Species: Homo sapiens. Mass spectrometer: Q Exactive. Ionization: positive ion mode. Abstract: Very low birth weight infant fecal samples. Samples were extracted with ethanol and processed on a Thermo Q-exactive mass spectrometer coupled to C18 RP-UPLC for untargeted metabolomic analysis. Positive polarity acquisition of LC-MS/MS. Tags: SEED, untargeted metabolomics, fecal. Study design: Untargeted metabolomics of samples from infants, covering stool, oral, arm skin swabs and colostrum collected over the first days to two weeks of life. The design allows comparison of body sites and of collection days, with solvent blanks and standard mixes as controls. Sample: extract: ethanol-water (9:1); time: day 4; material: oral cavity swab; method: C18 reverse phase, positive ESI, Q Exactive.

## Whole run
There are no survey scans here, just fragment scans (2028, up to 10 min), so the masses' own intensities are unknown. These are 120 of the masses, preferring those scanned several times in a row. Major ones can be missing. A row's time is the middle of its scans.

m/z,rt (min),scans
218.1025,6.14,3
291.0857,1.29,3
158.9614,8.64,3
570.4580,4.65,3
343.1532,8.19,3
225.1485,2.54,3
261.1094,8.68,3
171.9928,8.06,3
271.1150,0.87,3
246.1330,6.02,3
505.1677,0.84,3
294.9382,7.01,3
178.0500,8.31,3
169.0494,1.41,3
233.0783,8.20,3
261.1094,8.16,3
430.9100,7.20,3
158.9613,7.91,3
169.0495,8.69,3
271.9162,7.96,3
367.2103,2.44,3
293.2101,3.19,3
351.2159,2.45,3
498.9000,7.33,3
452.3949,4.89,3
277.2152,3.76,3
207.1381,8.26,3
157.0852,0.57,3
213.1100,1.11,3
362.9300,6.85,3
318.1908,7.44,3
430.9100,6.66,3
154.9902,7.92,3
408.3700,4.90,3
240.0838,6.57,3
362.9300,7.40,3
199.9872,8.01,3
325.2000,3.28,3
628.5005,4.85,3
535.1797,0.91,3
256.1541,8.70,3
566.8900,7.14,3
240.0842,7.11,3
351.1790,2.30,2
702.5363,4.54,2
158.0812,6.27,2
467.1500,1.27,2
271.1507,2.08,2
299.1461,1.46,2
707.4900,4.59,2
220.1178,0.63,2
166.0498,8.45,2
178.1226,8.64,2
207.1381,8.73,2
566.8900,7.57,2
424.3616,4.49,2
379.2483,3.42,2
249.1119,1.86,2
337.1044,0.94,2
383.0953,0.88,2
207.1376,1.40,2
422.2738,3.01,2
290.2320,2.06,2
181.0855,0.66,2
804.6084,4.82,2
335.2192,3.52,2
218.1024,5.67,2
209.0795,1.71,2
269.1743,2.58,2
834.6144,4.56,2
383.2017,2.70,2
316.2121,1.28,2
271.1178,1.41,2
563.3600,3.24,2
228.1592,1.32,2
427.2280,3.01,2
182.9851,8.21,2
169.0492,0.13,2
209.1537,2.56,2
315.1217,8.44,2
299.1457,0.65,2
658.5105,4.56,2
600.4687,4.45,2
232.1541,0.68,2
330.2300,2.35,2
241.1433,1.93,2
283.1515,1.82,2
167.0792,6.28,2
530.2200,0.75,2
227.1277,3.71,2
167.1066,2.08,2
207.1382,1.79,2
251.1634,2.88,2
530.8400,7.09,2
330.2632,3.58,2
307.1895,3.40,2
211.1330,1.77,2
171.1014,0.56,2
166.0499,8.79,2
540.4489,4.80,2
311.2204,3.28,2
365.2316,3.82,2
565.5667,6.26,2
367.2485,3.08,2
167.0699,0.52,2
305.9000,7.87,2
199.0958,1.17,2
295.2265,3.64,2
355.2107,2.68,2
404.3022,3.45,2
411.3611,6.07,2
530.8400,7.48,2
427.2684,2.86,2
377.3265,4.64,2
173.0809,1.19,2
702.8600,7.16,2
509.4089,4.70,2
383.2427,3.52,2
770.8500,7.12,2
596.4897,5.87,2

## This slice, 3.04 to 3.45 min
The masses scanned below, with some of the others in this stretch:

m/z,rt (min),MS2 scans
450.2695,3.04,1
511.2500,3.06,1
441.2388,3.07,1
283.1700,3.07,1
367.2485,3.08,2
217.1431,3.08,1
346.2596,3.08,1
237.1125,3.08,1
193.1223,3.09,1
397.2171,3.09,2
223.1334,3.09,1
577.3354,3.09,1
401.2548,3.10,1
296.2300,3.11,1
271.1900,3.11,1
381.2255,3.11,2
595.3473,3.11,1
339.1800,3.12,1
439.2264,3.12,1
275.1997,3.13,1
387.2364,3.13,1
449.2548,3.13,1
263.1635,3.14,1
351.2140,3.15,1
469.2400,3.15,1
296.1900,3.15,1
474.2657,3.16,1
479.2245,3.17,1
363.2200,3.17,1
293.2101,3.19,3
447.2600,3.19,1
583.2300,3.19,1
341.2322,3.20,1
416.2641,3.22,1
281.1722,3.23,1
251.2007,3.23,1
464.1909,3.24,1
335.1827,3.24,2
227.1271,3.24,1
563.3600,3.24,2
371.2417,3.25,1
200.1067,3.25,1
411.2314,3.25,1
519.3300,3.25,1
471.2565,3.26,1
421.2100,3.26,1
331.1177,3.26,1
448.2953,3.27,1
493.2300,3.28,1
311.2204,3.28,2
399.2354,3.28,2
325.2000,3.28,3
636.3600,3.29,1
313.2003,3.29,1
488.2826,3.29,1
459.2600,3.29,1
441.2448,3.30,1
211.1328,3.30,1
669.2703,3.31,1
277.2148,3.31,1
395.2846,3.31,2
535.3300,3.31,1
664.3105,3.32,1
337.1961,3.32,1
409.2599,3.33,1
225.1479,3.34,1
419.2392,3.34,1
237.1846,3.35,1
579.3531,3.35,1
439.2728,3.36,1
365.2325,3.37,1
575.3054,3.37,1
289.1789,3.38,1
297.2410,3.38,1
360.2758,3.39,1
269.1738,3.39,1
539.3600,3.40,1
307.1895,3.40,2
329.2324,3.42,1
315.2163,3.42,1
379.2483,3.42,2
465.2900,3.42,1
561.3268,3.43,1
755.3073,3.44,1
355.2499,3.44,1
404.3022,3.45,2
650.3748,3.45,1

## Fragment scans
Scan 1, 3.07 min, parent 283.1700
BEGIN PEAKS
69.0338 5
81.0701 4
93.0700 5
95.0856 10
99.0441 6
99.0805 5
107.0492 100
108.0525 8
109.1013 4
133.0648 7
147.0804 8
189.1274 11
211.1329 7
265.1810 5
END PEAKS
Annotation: Best ion formula, uncertain: C19H23O2+. This scan alone may not settle the call.
Fragment ions: m/z 69.0338 C4H5O+ | m/z 81.0701 C6H9+ | m/z 93.0700 C7H9+ | m/z 95.0856 C7H11+ | m/z 99.0441 C5H7O2+ | m/z 99.0805 C6H11O+ | m/z 107.0492 C7H7O+ | m/z 109.1013 C8H13+ | m/z 133.0648 C9H9O+ | m/z 147.0804 C10H11O+ | m/z 189.1274 C13H17O+ (C6H6O lost)

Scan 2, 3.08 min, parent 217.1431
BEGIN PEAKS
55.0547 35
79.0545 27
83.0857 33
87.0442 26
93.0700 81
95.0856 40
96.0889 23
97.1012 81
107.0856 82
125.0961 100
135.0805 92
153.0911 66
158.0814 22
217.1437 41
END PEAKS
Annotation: C11H21O4+; most likely C11H20O4 as [M+H]+. No structure assigned.
Fragment ions: m/z 55.0547 C4H7+ | m/z 79.0545 C6H7+ | m/z 83.0857 C6H11+ | m/z 87.0442 C4H7O2+ | m/z 93.0700 C7H9+ | m/z 95.0856 C7H11+ | m/z 97.1012 C7H13+ | m/z 107.0856 C8H11+ | m/z 153.0911 C9H13O2+ | m/z 217.1437 C11H21O4+ (precursor)
Chance of each structure for C11H20O4 [M+H]+: 0.16 Dimethyl azelate, COC(=O)CCCCCCCC(=O)OC | 0.10 azelaic acid monoethyl ester, CCOC(=O)CCCCCCCC(=O)O | 0.74 none of these

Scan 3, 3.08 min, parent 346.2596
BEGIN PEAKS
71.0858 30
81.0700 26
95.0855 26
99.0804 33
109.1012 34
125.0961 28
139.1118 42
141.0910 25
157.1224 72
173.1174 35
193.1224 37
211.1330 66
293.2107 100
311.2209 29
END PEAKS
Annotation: C18H36NO5+; most likely C18H32O5 as [M+NH4]+. No structure assigned.
Fragment ions: m/z 71.0858 C5H11+ | m/z 81.0700 C6H9+ | m/z 95.0855 C7H11+ | m/z 99.0804 C6H11O+ | m/z 109.1012 C8H13+ | m/z 139.1118 C9H15O+ | m/z 141.0910 C8H13O2+ | m/z 157.1224 C9H17O2+ | m/z 173.1174 C9H17O3+ | m/z 293.2107 C18H29O3+ (2 H2O + NH3 lost) | m/z 311.2209 C18H31O4+ (H2O + NH3 lost)

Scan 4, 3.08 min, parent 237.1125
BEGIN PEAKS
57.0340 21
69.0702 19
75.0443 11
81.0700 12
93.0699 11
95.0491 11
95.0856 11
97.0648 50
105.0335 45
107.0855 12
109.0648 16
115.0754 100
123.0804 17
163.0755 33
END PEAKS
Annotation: C13H17O4+; most likely C13H16O4 as [M+H]+. No structure assigned. Class: Benzene and substituted derivatives.
Fragment ions: m/z 57.0340 C3H5O+ | m/z 69.0702 C5H9+ | m/z 75.0443 C3H7O2+ | m/z 81.0700 C6H9+ | m/z 93.0699 C7H9+ | m/z 95.0491 C6H7O+ | m/z 95.0856 C7H11+ | m/z 97.0648 C6H9O+ | m/z 105.0335 C7H5O+ | m/z 107.0855 C8H11+ | m/z 109.0648 C7H9O+ | m/z 115.0754 C6H11O2+ | m/z 163.0755 C10H11O2+ (C3H6O2 lost)

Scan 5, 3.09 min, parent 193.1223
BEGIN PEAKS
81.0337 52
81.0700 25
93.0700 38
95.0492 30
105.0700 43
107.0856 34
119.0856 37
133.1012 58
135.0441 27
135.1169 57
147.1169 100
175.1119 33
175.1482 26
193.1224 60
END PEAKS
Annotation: Composition C12H17O2+; not identified further.
Fragment ions: m/z 81.0337 C5H5O+ | m/z 81.0700 C6H9+ | m/z 93.0700 C7H9+ | m/z 95.0492 C6H7O+ (C6H10O lost) | m/z 105.0700 C8H9+ (C4H8O2 lost) | m/z 107.0856 C8H11+ (C4H6O2 lost) | m/z 119.0856 C9H11+ (C3H6O2 lost) | m/z 133.1012 C10H13+ (C2H4O2 lost) | m/z 135.0441 C8H7O2+ (C4H10 lost) | m/z 135.1169 C10H15+ (C2H2O2 lost) | m/z 147.1169 C11H15+ (CH2O2 lost) | m/z 175.1119 C12H15O+ (H2O lost) | m/z 193.1224 C12H17O2+ (precursor)

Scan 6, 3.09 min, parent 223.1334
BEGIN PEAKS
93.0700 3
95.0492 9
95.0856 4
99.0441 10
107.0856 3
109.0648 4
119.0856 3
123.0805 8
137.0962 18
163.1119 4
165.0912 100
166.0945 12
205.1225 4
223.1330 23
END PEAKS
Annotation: C13H19O3+; most likely C13H18O3 as [M+H]+. No structure assigned.
Fragment ions: m/z 95.0492 C6H7O+ | m/z 99.0441 C5H7O2+ | m/z 137.0962 C9H13O+ (C4H6O2 lost) | m/z 165.0912 C10H13O2+ (C3H6O lost) | m/z 205.1225 C13H17O2+ (H2O lost) | m/z 223.1330 C13H19O3+ (precursor)

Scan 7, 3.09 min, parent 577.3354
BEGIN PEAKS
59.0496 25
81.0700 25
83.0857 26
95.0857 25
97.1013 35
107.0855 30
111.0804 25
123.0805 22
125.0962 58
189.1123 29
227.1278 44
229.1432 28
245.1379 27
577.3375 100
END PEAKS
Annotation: Composition C32H49O9+; not identified further. This scan alone may not settle the call.
Fragment ions: m/z 59.0496 C3H7O+ | m/z 81.0700 C6H9+ | m/z 83.0857 C6H11+ | m/z 95.0857 C7H11+ | m/z 97.1013 C7H13+ | m/z 107.0855 C8H11+ | m/z 111.0804 C7H11O+ | m/z 189.1123 C9H17O4+ | m/z 227.1278 C12H19O4+ | m/z 229.1432 C12H21O4+ | m/z 245.1379 C12H21O5+ | m/z 577.3375 C32H49O9+ (precursor)

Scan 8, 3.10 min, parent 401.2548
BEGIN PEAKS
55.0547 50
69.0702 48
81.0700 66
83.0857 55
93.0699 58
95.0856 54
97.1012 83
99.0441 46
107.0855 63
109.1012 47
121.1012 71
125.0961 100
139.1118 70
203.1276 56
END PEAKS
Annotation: C21H37O7+; most likely C21H36O7 as [M+H]+. No structure assigned. This scan alone may not settle the call.
Fragment ions: m/z 55.0547 C4H7+ | m/z 69.0702 C5H9+ | m/z 81.0700 C6H9+ | m/z 83.0857 C6H11+ | m/z 93.0699 C7H9+ | m/z 95.0856 C7H11+ | m/z 97.1012 C7H13+ | m/z 99.0441 C5H7O2+ | m/z 107.0855 C8H11+ | m/z 109.1012 C8H13+ | m/z 139.1118 C9H15O+ | m/z 203.1276 C10H19O4+

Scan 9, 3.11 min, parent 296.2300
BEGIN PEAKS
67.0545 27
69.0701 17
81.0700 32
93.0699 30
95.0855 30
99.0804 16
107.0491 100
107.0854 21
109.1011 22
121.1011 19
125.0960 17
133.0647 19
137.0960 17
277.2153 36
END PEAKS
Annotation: Composition C18H31O3+; not identified further. The selected precursor is its M+1 isotope peak.

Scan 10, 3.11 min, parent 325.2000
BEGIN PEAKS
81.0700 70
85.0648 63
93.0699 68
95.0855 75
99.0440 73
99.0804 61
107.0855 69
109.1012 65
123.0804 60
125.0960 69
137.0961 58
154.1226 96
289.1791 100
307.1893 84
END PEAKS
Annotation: Composition C18H29O5+; not identified further.
Fragment ions: m/z 81.0700 C6H9+ | m/z 85.0648 C5H9O+ | m/z 93.0699 C7H9+ | m/z 95.0855 C7H11+ | m/z 99.0440 C5H7O2+ | m/z 99.0804 C6H11O+ | m/z 107.0855 C8H11+ | m/z 109.1012 C8H13+ | m/z 137.0961 C9H13O+ | m/z 289.1791 C18H25O3+ (2 H2O lost) | m/z 307.1893 C18H27O4+ (H2O lost)

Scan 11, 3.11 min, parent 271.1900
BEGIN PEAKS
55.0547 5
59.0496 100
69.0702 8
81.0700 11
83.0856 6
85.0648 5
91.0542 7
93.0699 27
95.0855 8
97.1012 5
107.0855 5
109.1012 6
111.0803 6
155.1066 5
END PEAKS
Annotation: C15H27O4+; most likely C15H26O4 as [M+H]+. No structure assigned.
Fragment ions: m/z 55.0547 C4H7+ | m/z 59.0496 C3H7O+ | m/z 69.0702 C5H9+ | m/z 81.0700 C6H9+ | m/z 83.0856 C6H11+ | m/z 85.0648 C5H9O+ | m/z 91.0542 C7H7+ | m/z 93.0699 C7H9+ | m/z 95.0855 C7H11+ | m/z 97.1012 C7H13+ | m/z 107.0855 C8H11+ | m/z 109.1012 C8H13+ | m/z 111.0803 C7H11O+ | m/z 155.1066 C9H15O2+

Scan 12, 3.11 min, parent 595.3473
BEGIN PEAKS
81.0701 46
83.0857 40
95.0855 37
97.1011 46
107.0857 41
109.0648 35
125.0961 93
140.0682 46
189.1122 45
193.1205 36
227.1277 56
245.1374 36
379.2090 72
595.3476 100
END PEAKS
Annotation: Best ion formula, uncertain: C30H52NaO10+. This scan alone may not settle the call.
Fragment ions: m/z 81.0701 C6H9+ | m/z 83.0857 C6H11+ | m/z 95.0855 C7H11+ | m/z 97.1011 C7H13+ | m/z 107.0857 C8H11+ | m/z 109.0648 C7H9O+ | m/z 189.1122 C9H17O4+ | m/z 193.1205 C10H18NaO2+ | m/z 227.1277 C12H19O4+ | m/z 379.2090 C19H32NaO6+ | m/z 595.3476 C30H52NaO10+ (precursor)

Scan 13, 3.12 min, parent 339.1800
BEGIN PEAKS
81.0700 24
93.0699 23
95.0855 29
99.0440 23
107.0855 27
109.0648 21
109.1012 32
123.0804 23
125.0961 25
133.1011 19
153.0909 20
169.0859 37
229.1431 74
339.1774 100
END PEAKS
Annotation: Best ion formula, uncertain: C16H28NaO6+. This ion alone may not settle the call.
Fragment ions: m/z 81.0700 C6H9+ | m/z 93.0699 C7H9+ | m/z 95.0855 C7H11+ | m/z 99.0440 C5H7O2+ | m/z 107.0855 C8H11+ | m/z 109.0648 C7H9O+ | m/z 109.1012 C8H13+ | m/z 133.1011 C10H13+ | m/z 153.0909 C9H13O2+ | m/z 169.0859 C9H13O3+ | m/z 229.1431 C12H21O4+ | m/z 339.1774 C16H28NaO6+ (precursor)

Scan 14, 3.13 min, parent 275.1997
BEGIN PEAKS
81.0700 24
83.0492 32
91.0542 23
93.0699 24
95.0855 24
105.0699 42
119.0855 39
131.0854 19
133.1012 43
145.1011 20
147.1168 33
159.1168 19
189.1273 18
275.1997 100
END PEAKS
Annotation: Composition C18H27O2+; not identified further. Class: Fatty Acyls.
Fragment ions: m/z 81.0700 C6H9+ | m/z 83.0492 C5H7O+ | m/z 91.0542 C7H7+ | m/z 93.0699 C7H9+ | m/z 95.0855 C7H11+ | m/z 105.0699 C8H9+ | m/z 119.0855 C9H11+ | m/z 131.0854 C10H11+ | m/z 133.1012 C10H13+ | m/z 145.1011 C11H13+ | m/z 147.1168 C11H15+ | m/z 159.1168 C12H15+ | m/z 189.1273 C13H17O+ (C5H10O lost) | m/z 275.1997 C18H27O2+ (precursor)

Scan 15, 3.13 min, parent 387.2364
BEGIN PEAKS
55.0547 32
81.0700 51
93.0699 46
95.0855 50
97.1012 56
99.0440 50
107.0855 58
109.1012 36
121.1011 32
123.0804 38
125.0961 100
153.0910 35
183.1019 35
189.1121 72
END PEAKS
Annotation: Best ion formula, uncertain: C20H35O7+.
Fragment ions: m/z 55.0547 C4H7+ | m/z 81.0700 C6H9+ | m/z 93.0699 C7H9+ | m/z 95.0855 C7H11+ | m/z 97.1012 C7H13+ | m/z 99.0440 C5H7O2+ | m/z 107.0855 C8H11+ | m/z 109.1012 C8H13+ | m/z 153.0910 C9H13O2+ | m/z 183.1019 C10H15O3+ | m/z 189.1121 C9H17O4+

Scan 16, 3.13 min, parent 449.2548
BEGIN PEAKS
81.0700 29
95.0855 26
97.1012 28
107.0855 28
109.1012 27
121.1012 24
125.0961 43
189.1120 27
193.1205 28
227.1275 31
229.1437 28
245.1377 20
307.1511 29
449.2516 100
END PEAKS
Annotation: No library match. No formula scored well. By mass alone: 109.1012 C8H13+, 107.0855 C8H11+, 97.1012 C7H13+, 95.0855 C7H11+, 81.0700 C6H9+.

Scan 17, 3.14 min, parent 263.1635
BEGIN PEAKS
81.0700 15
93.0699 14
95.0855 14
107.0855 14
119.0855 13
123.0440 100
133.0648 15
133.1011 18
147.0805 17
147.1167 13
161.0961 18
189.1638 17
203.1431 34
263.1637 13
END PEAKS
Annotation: Composition C16H23O3+; not identified further.
Fragment ions: m/z 81.0700 C6H9+ | m/z 93.0699 C7H9+ | m/z 95.0855 C7H11+ | m/z 107.0855 C8H11+ | m/z 119.0855 C9H11+ | m/z 123.0440 C7H7O2+ | m/z 133.0648 C9H9O+ | m/z 133.1011 C10H13+ | m/z 147.0805 C10H11O+ | m/z 147.1167 C11H15+ | m/z 161.0961 C11H13O+ | m/z 189.1638 C14H21+ (C2H2O3 lost) | m/z 203.1431 C14H19O+ (C2H4O2 lost) | m/z 263.1637 C16H23O3+ (precursor)

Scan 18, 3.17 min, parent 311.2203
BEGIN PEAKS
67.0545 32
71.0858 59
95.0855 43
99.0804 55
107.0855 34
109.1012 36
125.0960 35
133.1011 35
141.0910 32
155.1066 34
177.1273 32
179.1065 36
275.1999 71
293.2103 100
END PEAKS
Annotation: Composition C18H31O4+; not identified further.
Fragment ions: m/z 67.0545 C5H7+ | m/z 71.0858 C5H11+ | m/z 95.0855 C7H11+ | m/z 99.0804 C6H11O+ | m/z 107.0855 C8H11+ | m/z 109.1012 C8H13+ | m/z 133.1011 C10H13+ | m/z 141.0910 C8H13O2+ | m/z 155.1066 C9H15O2+ | m/z 177.1273 C12H17O+ | m/z 179.1065 C11H15O2+ | m/z 275.1999 C18H27O2+ (2 H2O lost) | m/z 293.2103 C18H29O3+ (H2O lost)

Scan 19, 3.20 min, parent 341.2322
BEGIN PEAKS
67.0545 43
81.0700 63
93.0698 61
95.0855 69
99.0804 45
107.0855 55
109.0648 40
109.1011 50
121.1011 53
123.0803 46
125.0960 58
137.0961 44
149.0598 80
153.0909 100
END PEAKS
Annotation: C19H33O5+; most likely C19H32O5 as [M+H]+. No structure assigned.
Fragment ions: m/z 67.0545 C5H7+ | m/z 81.0700 C6H9+ | m/z 93.0698 C7H9+ | m/z 95.0855 C7H11+ | m/z 99.0804 C6H11O+ | m/z 107.0855 C8H11+ | m/z 109.0648 C7H9O+ | m/z 109.1011 C8H13+ | m/z 137.0961 C9H13O+ | m/z 149.0598 C9H9O2+ | m/z 153.0909 C9H13O2+

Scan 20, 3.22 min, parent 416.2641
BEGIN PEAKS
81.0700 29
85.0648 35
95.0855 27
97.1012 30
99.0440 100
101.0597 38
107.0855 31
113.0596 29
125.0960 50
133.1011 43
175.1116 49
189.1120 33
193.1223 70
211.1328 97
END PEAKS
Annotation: C21H38NO7+; most likely C21H34O7 as [M+NH4]+. No structure assigned.
Fragment ions: m/z 81.0700 C6H9+ | m/z 85.0648 C5H9O+ | m/z 95.0855 C7H11+ | m/z 97.1012 C7H13+ | m/z 99.0440 C5H7O2+ | m/z 101.0597 C5H9O2+ | m/z 107.0855 C8H11+ | m/z 113.0596 C6H9O2+ | m/z 133.1011 C10H13+ | m/z 175.1116 C12H15O+ | m/z 189.1120 C9H17O4+ | m/z 193.1223 C12H17O2+ | m/z 211.1328 C12H19O3+

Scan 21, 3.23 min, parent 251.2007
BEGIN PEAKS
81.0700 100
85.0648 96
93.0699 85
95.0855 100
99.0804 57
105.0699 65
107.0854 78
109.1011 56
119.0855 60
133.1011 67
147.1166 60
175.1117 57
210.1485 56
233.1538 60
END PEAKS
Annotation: Composition C16H27O2+; not identified further.
Fragment ions: m/z 81.0700 C6H9+ | m/z 85.0648 C5H9O+ | m/z 93.0699 C7H9+ | m/z 95.0855 C7H11+ | m/z 99.0804 C6H11O+ | m/z 105.0699 C8H9+ | m/z 107.0854 C8H11+ | m/z 109.1011 C8H13+ | m/z 119.0855 C9H11+ | m/z 133.1011 C10H13+ | m/z 147.1166 C11H15+

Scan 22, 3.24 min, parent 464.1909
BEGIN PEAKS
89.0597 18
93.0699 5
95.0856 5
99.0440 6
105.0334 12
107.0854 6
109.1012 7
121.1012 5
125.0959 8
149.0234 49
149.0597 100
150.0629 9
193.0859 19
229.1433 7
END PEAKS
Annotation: C23H30NO9+; most likely C23H26O9 as [M+NH4]+. No structure assigned. Class: Benzene and substituted derivatives.
Fragment ions: m/z 89.0597 C4H9O2+ | m/z 93.0699 C7H9+ | m/z 95.0856 C7H11+ | m/z 99.0440 C5H7O2+ | m/z 105.0334 C7H5O+ | m/z 107.0854 C8H11+ | m/z 109.1012 C8H13+ | m/z 149.0234 C8H5O3+ | m/z 149.0597 C9H9O2+ | m/z 193.0859 C11H13O3+ | m/z 229.1433 C12H21O4+
Chance of each structure for C23H26O9 [M+NH4]+: 0.23 O=C(OCCOCCOC(=O)c1ccccc1C(=O)OCCOCCO)c1ccccc1 (in silico) | 0.77 none of these

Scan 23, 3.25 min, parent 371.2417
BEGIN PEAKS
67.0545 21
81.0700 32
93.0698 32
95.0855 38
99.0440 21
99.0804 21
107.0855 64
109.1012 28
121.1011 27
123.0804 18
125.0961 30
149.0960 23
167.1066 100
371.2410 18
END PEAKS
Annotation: Composition C20H35O6+; not identified further. This ion alone may not settle the call.
Fragment ions: m/z 67.0545 C5H7+ | m/z 81.0700 C6H9+ | m/z 93.0698 C7H9+ | m/z 95.0855 C7H11+ | m/z 99.0440 C5H7O2+ | m/z 99.0804 C6H11O+ | m/z 107.0855 C8H11+ | m/z 109.1012 C8H13+ | m/z 149.0960 C10H13O+ | m/z 167.1066 C10H15O2+ | m/z 371.2410 C20H35O6+ (precursor)

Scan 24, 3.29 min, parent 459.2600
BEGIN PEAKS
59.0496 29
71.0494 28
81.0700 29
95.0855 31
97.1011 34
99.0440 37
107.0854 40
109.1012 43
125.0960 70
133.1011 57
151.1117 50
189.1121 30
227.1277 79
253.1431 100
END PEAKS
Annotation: Composition C23H39O9+; not identified further.
Fragment ions: m/z 59.0496 C3H7O+ | m/z 71.0494 C4H7O+ | m/z 81.0700 C6H9+ | m/z 95.0855 C7H11+ | m/z 97.1011 C7H13+ | m/z 99.0440 C5H7O2+ | m/z 107.0854 C8H11+ | m/z 109.1012 C8H13+ | m/z 133.1011 C10H13+ | m/z 151.1117 C10H15O+ | m/z 189.1121 C9H17O4+ | m/z 227.1277 C12H19O4+ | m/z 253.1431 C14H21O4+

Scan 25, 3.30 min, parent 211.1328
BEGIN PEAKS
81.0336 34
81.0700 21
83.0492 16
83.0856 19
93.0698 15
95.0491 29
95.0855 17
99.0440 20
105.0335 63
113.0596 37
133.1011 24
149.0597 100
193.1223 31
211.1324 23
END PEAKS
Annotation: Composition C12H19O3+; not identified further.
Fragment ions: m/z 81.0336 C5H5O+ | m/z 81.0700 C6H9+ | m/z 83.0492 C5H7O+ | m/z 83.0856 C6H11+ | m/z 93.0698 C7H9+ | m/z 95.0491 C6H7O+ | m/z 95.0855 C7H11+ | m/z 99.0440 C5H7O2+ | m/z 105.0335 C7H5O+ | m/z 113.0596 C6H9O2+ (C6H10O lost) | m/z 133.1011 C10H13+ (C2H6O3 lost) | m/z 149.0597 C9H9O2+ | m/z 193.1223 C12H17O2+ (H2O lost) | m/z 211.1324 C12H19O3+ (precursor)

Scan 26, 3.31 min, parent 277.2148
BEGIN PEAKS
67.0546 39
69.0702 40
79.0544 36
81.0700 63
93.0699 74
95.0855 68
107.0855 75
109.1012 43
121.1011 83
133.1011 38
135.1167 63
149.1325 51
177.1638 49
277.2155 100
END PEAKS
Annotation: Composition C18H29O2+; not identified further.
Fragment ions: m/z 67.0546 C5H7+ | m/z 69.0702 C5H9+ | m/z 79.0544 C6H7+ | m/z 81.0700 C6H9+ | m/z 93.0699 C7H9+ | m/z 95.0855 C7H11+ | m/z 107.0855 C8H11+ | m/z 109.1012 C8H13+ | m/z 133.1011 C10H13+ | m/z 135.1167 C10H15+ | m/z 149.1325 C11H17+ | m/z 177.1638 C13H21+ | m/z 277.2155 C18H29O2+ (precursor)

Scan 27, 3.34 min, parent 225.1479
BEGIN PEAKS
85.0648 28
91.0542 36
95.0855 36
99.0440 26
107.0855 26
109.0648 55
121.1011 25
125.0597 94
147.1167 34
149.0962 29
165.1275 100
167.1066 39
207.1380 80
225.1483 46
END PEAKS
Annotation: Composition C13H21O3+; not identified further.
Fragment ions: m/z 85.0648 C5H9O+ | m/z 91.0542 C7H7+ | m/z 95.0855 C7H11+ | m/z 99.0440 C5H7O2+ | m/z 107.0855 C8H11+ | m/z 109.0648 C7H9O+ | m/z 125.0597 C7H9O2+ | m/z 147.1167 C11H15+ (C2H6O3 lost) | m/z 149.0962 C10H13O+ (C3H8O2 lost) | m/z 165.1275 C11H17O+ (C2H4O2 lost) | m/z 167.1066 C10H15O2+ (C3H6O lost) | m/z 207.1380 C13H19O2+ (H2O lost) | m/z 225.1483 C13H21O3+ (precursor)

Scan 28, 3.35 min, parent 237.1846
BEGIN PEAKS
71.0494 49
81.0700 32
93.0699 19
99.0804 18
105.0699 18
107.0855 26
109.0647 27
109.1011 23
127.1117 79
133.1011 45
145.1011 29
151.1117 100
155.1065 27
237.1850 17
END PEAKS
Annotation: Composition C15H25O2+; not identified further.
Fragment ions: m/z 71.0494 C4H7O+ | m/z 81.0700 C6H9+ | m/z 93.0699 C7H9+ | m/z 99.0804 C6H11O+ | m/z 105.0699 C8H9+ | m/z 107.0855 C8H11+ | m/z 109.0647 C7H9O+ | m/z 109.1011 C8H13+ | m/z 127.1117 C8H15O+ | m/z 133.1011 C10H13+ | m/z 151.1117 C10H15O+ (C5H10O lost) | m/z 155.1065 C9H15O2+ (C6H10 lost) | m/z 237.1850 C15H25O2+ (precursor)

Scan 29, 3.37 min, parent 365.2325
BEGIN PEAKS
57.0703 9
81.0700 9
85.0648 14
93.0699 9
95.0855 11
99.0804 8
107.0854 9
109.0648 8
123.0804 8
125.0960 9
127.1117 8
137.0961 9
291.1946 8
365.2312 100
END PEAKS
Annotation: Composition C21H33O5+; not identified further.
Fragment ions: m/z 57.0703 C4H9+ | m/z 81.0700 C6H9+ | m/z 85.0648 C5H9O+ | m/z 93.0699 C7H9+ | m/z 95.0855 C7H11+ | m/z 99.0804 C6H11O+ | m/z 107.0854 C8H11+ | m/z 109.0648 C7H9O+ | m/z 127.1117 C8H15O+ | m/z 137.0961 C9H13O+ | m/z 291.1946 C18H27O3+ (C3H6O2 lost) | m/z 365.2312 C21H33O5+ (precursor)

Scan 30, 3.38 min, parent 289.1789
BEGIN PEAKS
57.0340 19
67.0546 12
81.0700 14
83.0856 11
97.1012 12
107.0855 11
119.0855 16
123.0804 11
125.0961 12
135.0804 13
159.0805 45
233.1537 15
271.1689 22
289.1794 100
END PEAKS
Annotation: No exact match. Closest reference: FA 18:3;O2 ([M+H-H2O]+ 293.2111), shifted by -4.0313 (-H4). Ion formula C18H25O3+. The formula is firmer than the structure.
Fragment ions: m/z 57.0340 C3H5O+ | m/z 67.0546 C5H7+ | m/z 81.0700 C6H9+ | m/z 83.0856 C6H11+ | m/z 97.1012 C7H13+ | m/z 107.0855 C8H11+ | m/z 119.0855 C9H11+ | m/z 159.0805 C11H11O+ | m/z 271.1689 C18H23O2+ (H2O lost) | m/z 289.1794 C18H25O3+ (precursor)

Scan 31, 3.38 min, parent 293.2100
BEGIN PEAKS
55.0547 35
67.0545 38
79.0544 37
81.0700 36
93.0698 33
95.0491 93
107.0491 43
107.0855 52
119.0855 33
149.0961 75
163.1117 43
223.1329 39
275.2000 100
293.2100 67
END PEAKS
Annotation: Composition C18H29O3+; not identified further.
Fragment ions: m/z 55.0547 C4H7+ | m/z 67.0545 C5H7+ | m/z 79.0544 C6H7+ | m/z 81.0700 C6H9+ | m/z 93.0698 C7H9+ | m/z 95.0491 C6H7O+ | m/z 107.0491 C7H7O+ | m/z 107.0855 C8H11+ | m/z 119.0855 C9H11+ | m/z 149.0961 C10H13O+ | m/z 163.1117 C11H15O+ | m/z 223.1329 C13H19O3+ (C5H10 lost) | m/z 275.2000 C18H27O2+ (H2O lost) | m/z 293.2100 C18H29O3+ (precursor)

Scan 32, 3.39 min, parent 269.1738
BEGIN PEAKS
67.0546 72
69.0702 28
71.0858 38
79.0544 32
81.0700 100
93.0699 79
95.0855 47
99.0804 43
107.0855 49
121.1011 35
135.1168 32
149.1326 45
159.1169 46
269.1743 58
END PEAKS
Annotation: Composition C15H25O4+; not identified further.
Fragment ions: m/z 67.0546 C5H7+ | m/z 69.0702 C5H9+ | m/z 71.0858 C5H11+ | m/z 79.0544 C6H7+ | m/z 81.0700 C6H9+ | m/z 93.0699 C7H9+ | m/z 95.0855 C7H11+ | m/z 99.0804 C6H11O+ | m/z 107.0855 C8H11+ | m/z 135.1168 C10H15+ | m/z 149.1326 C11H17+ | m/z 159.1169 C12H15+ | m/z 269.1743 C15H25O4+ (precursor)

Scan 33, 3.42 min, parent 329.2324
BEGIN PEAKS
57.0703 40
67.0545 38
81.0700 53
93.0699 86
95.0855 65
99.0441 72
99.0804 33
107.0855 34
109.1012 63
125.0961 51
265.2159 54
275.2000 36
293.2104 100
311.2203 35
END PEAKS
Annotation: C18H33O5+; most likely C18H32O5 as [M+H]+. No structure assigned.
Fragment ions: m/z 57.0703 C4H9+ | m/z 67.0545 C5H7+ | m/z 81.0700 C6H9+ | m/z 93.0699 C7H9+ | m/z 95.0855 C7H11+ | m/z 99.0441 C5H7O2+ | m/z 99.0804 C6H11O+ | m/z 107.0855 C8H11+ | m/z 109.1012 C8H13+ | m/z 265.2159 C17H29O2+ (CH2O2 + H2O lost) | m/z 275.2000 C18H27O2+ (3 H2O lost) | m/z 293.2104 C18H29O3+ (2 H2O lost) | m/z 311.2203 C18H31O4+ (H2O lost)

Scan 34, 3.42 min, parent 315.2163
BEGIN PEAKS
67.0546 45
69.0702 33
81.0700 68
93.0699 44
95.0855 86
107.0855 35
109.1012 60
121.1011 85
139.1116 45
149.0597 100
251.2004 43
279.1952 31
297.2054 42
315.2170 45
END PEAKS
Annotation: C17H31O5+; most likely C17H30O5 as [M+H]+. No structure assigned.
Fragment ions: m/z 67.0546 C5H7+ | m/z 69.0702 C5H9+ | m/z 81.0700 C6H9+ | m/z 93.0699 C7H9+ | m/z 95.0855 C7H11+ | m/z 107.0855 C8H11+ | m/z 109.1012 C8H13+ | m/z 139.1116 C9H15O+ | m/z 149.0597 C9H9O2+ | m/z 251.2004 C16H27O2+ (CH2O2 + H2O lost) | m/z 279.1952 C17H27O3+ (2 H2O lost) | m/z 297.2054 C17H29O4+ (H2O lost) | m/z 315.2170 C17H31O5+ (precursor)

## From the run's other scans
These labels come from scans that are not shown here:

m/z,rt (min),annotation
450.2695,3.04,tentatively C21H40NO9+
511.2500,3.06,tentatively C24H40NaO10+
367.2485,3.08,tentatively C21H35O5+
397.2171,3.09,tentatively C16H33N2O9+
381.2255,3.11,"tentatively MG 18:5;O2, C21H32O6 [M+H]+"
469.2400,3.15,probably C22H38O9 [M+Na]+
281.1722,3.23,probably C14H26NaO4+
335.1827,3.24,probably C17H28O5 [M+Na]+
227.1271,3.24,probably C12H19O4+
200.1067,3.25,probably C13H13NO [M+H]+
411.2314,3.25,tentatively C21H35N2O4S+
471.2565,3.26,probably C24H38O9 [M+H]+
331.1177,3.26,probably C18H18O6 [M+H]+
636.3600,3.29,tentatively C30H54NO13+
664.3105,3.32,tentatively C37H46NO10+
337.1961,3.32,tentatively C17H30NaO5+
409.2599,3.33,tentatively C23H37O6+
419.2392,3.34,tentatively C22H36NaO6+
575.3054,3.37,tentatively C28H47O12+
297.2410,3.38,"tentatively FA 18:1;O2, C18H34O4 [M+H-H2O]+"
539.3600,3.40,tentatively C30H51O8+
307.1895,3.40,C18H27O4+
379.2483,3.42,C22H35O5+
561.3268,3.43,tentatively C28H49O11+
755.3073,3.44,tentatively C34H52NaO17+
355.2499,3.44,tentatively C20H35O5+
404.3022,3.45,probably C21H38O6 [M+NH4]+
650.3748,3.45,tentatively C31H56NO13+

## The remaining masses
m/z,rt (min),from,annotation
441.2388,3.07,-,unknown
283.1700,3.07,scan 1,tentatively C19H23O2+
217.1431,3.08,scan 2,probably C11H20O4 [M+H]+
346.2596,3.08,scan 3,probably C18H32O5 [M+NH4]+
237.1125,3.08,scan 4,probably C13H16O4 [M+H]+
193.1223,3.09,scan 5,C12H17O2+
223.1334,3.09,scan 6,probably C13H18O3 [M+H]+
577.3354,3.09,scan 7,probably C32H49O9+
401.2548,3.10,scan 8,probably C21H36O7 [M+H]+
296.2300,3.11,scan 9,perhaps an isotope peak of C18H31O3+
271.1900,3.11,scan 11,probably C15H26O4 [M+H]+
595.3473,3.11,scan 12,tentatively C30H52NaO10+
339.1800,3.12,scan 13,tentatively C16H28NaO6+
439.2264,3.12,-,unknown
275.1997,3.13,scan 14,C18H27O2+
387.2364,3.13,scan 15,tentatively C20H35O7+
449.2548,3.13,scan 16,unknown
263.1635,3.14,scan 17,C16H23O3+
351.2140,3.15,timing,probably [M+Na]+ of the molecule that gives 346.2596 (C18H32O5)
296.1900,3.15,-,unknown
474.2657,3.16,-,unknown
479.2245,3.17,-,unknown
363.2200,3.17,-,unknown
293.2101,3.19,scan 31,C18H29O3+
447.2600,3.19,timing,probably [M+H]+ of the molecule that gives 469.2400 (C22H38O9)
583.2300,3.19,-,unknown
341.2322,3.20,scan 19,probably C19H32O5 [M+H]+
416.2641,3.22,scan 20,probably C21H34O7 [M+NH4]+
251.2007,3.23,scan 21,C16H27O2+
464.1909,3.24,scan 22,probably C23H26O9 [M+NH4]+
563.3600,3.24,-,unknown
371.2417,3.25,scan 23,probably C20H35O6+
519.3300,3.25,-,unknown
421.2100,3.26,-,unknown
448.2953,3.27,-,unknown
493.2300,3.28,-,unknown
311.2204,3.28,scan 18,C18H31O4+
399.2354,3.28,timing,probably [M+H]+ of the molecule that gives 416.2641 (C21H34O7)
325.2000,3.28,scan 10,C18H29O5+
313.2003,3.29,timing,probably [M+H]+ of the molecule that gives 335.1827 (C17H28O5)
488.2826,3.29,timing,probably [M+NH4]+ of the molecule that gives 471.2565 (C24H38O9)
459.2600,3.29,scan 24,C23H39O9+
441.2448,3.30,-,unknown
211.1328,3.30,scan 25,C12H19O3+
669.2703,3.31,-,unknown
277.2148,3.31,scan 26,C18H29O2+
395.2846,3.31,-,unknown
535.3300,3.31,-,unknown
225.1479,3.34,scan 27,C13H21O3+
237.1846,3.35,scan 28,C15H25O2+
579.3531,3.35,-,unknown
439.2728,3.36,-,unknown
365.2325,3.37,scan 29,C21H33O5+
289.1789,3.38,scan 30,C18H25O3+
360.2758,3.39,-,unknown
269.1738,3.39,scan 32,C15H25O4+
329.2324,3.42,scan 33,probably C18H32O5 [M+H]+
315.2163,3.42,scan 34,probably C17H30O5 [M+H]+
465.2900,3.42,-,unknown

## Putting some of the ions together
- At 3.08 min, 2 masses probably come from one molecule, C18H32O5: 346.2596 [M+NH4]+ and 351.2140 [M+Na]+.
- At 3.15 min, 2 masses probably come from one molecule, C22H38O9: 469.2400 [M+Na]+ and 447.2600 [M+H]+.
- At 3.22 min, 2 masses probably come from one molecule, C21H34O7: 416.2641 [M+NH4]+ and 399.2354 [M+H]+.
- At 3.24 min, 2 masses probably come from one molecule, C17H28O5: 335.1827 [M+Na]+ and 313.2003 [M+H]+.
- At 3.26 min, 2 masses probably come from one molecule, C24H38O9: 471.2565 [M+H]+ and 488.2826 [M+NH4]+.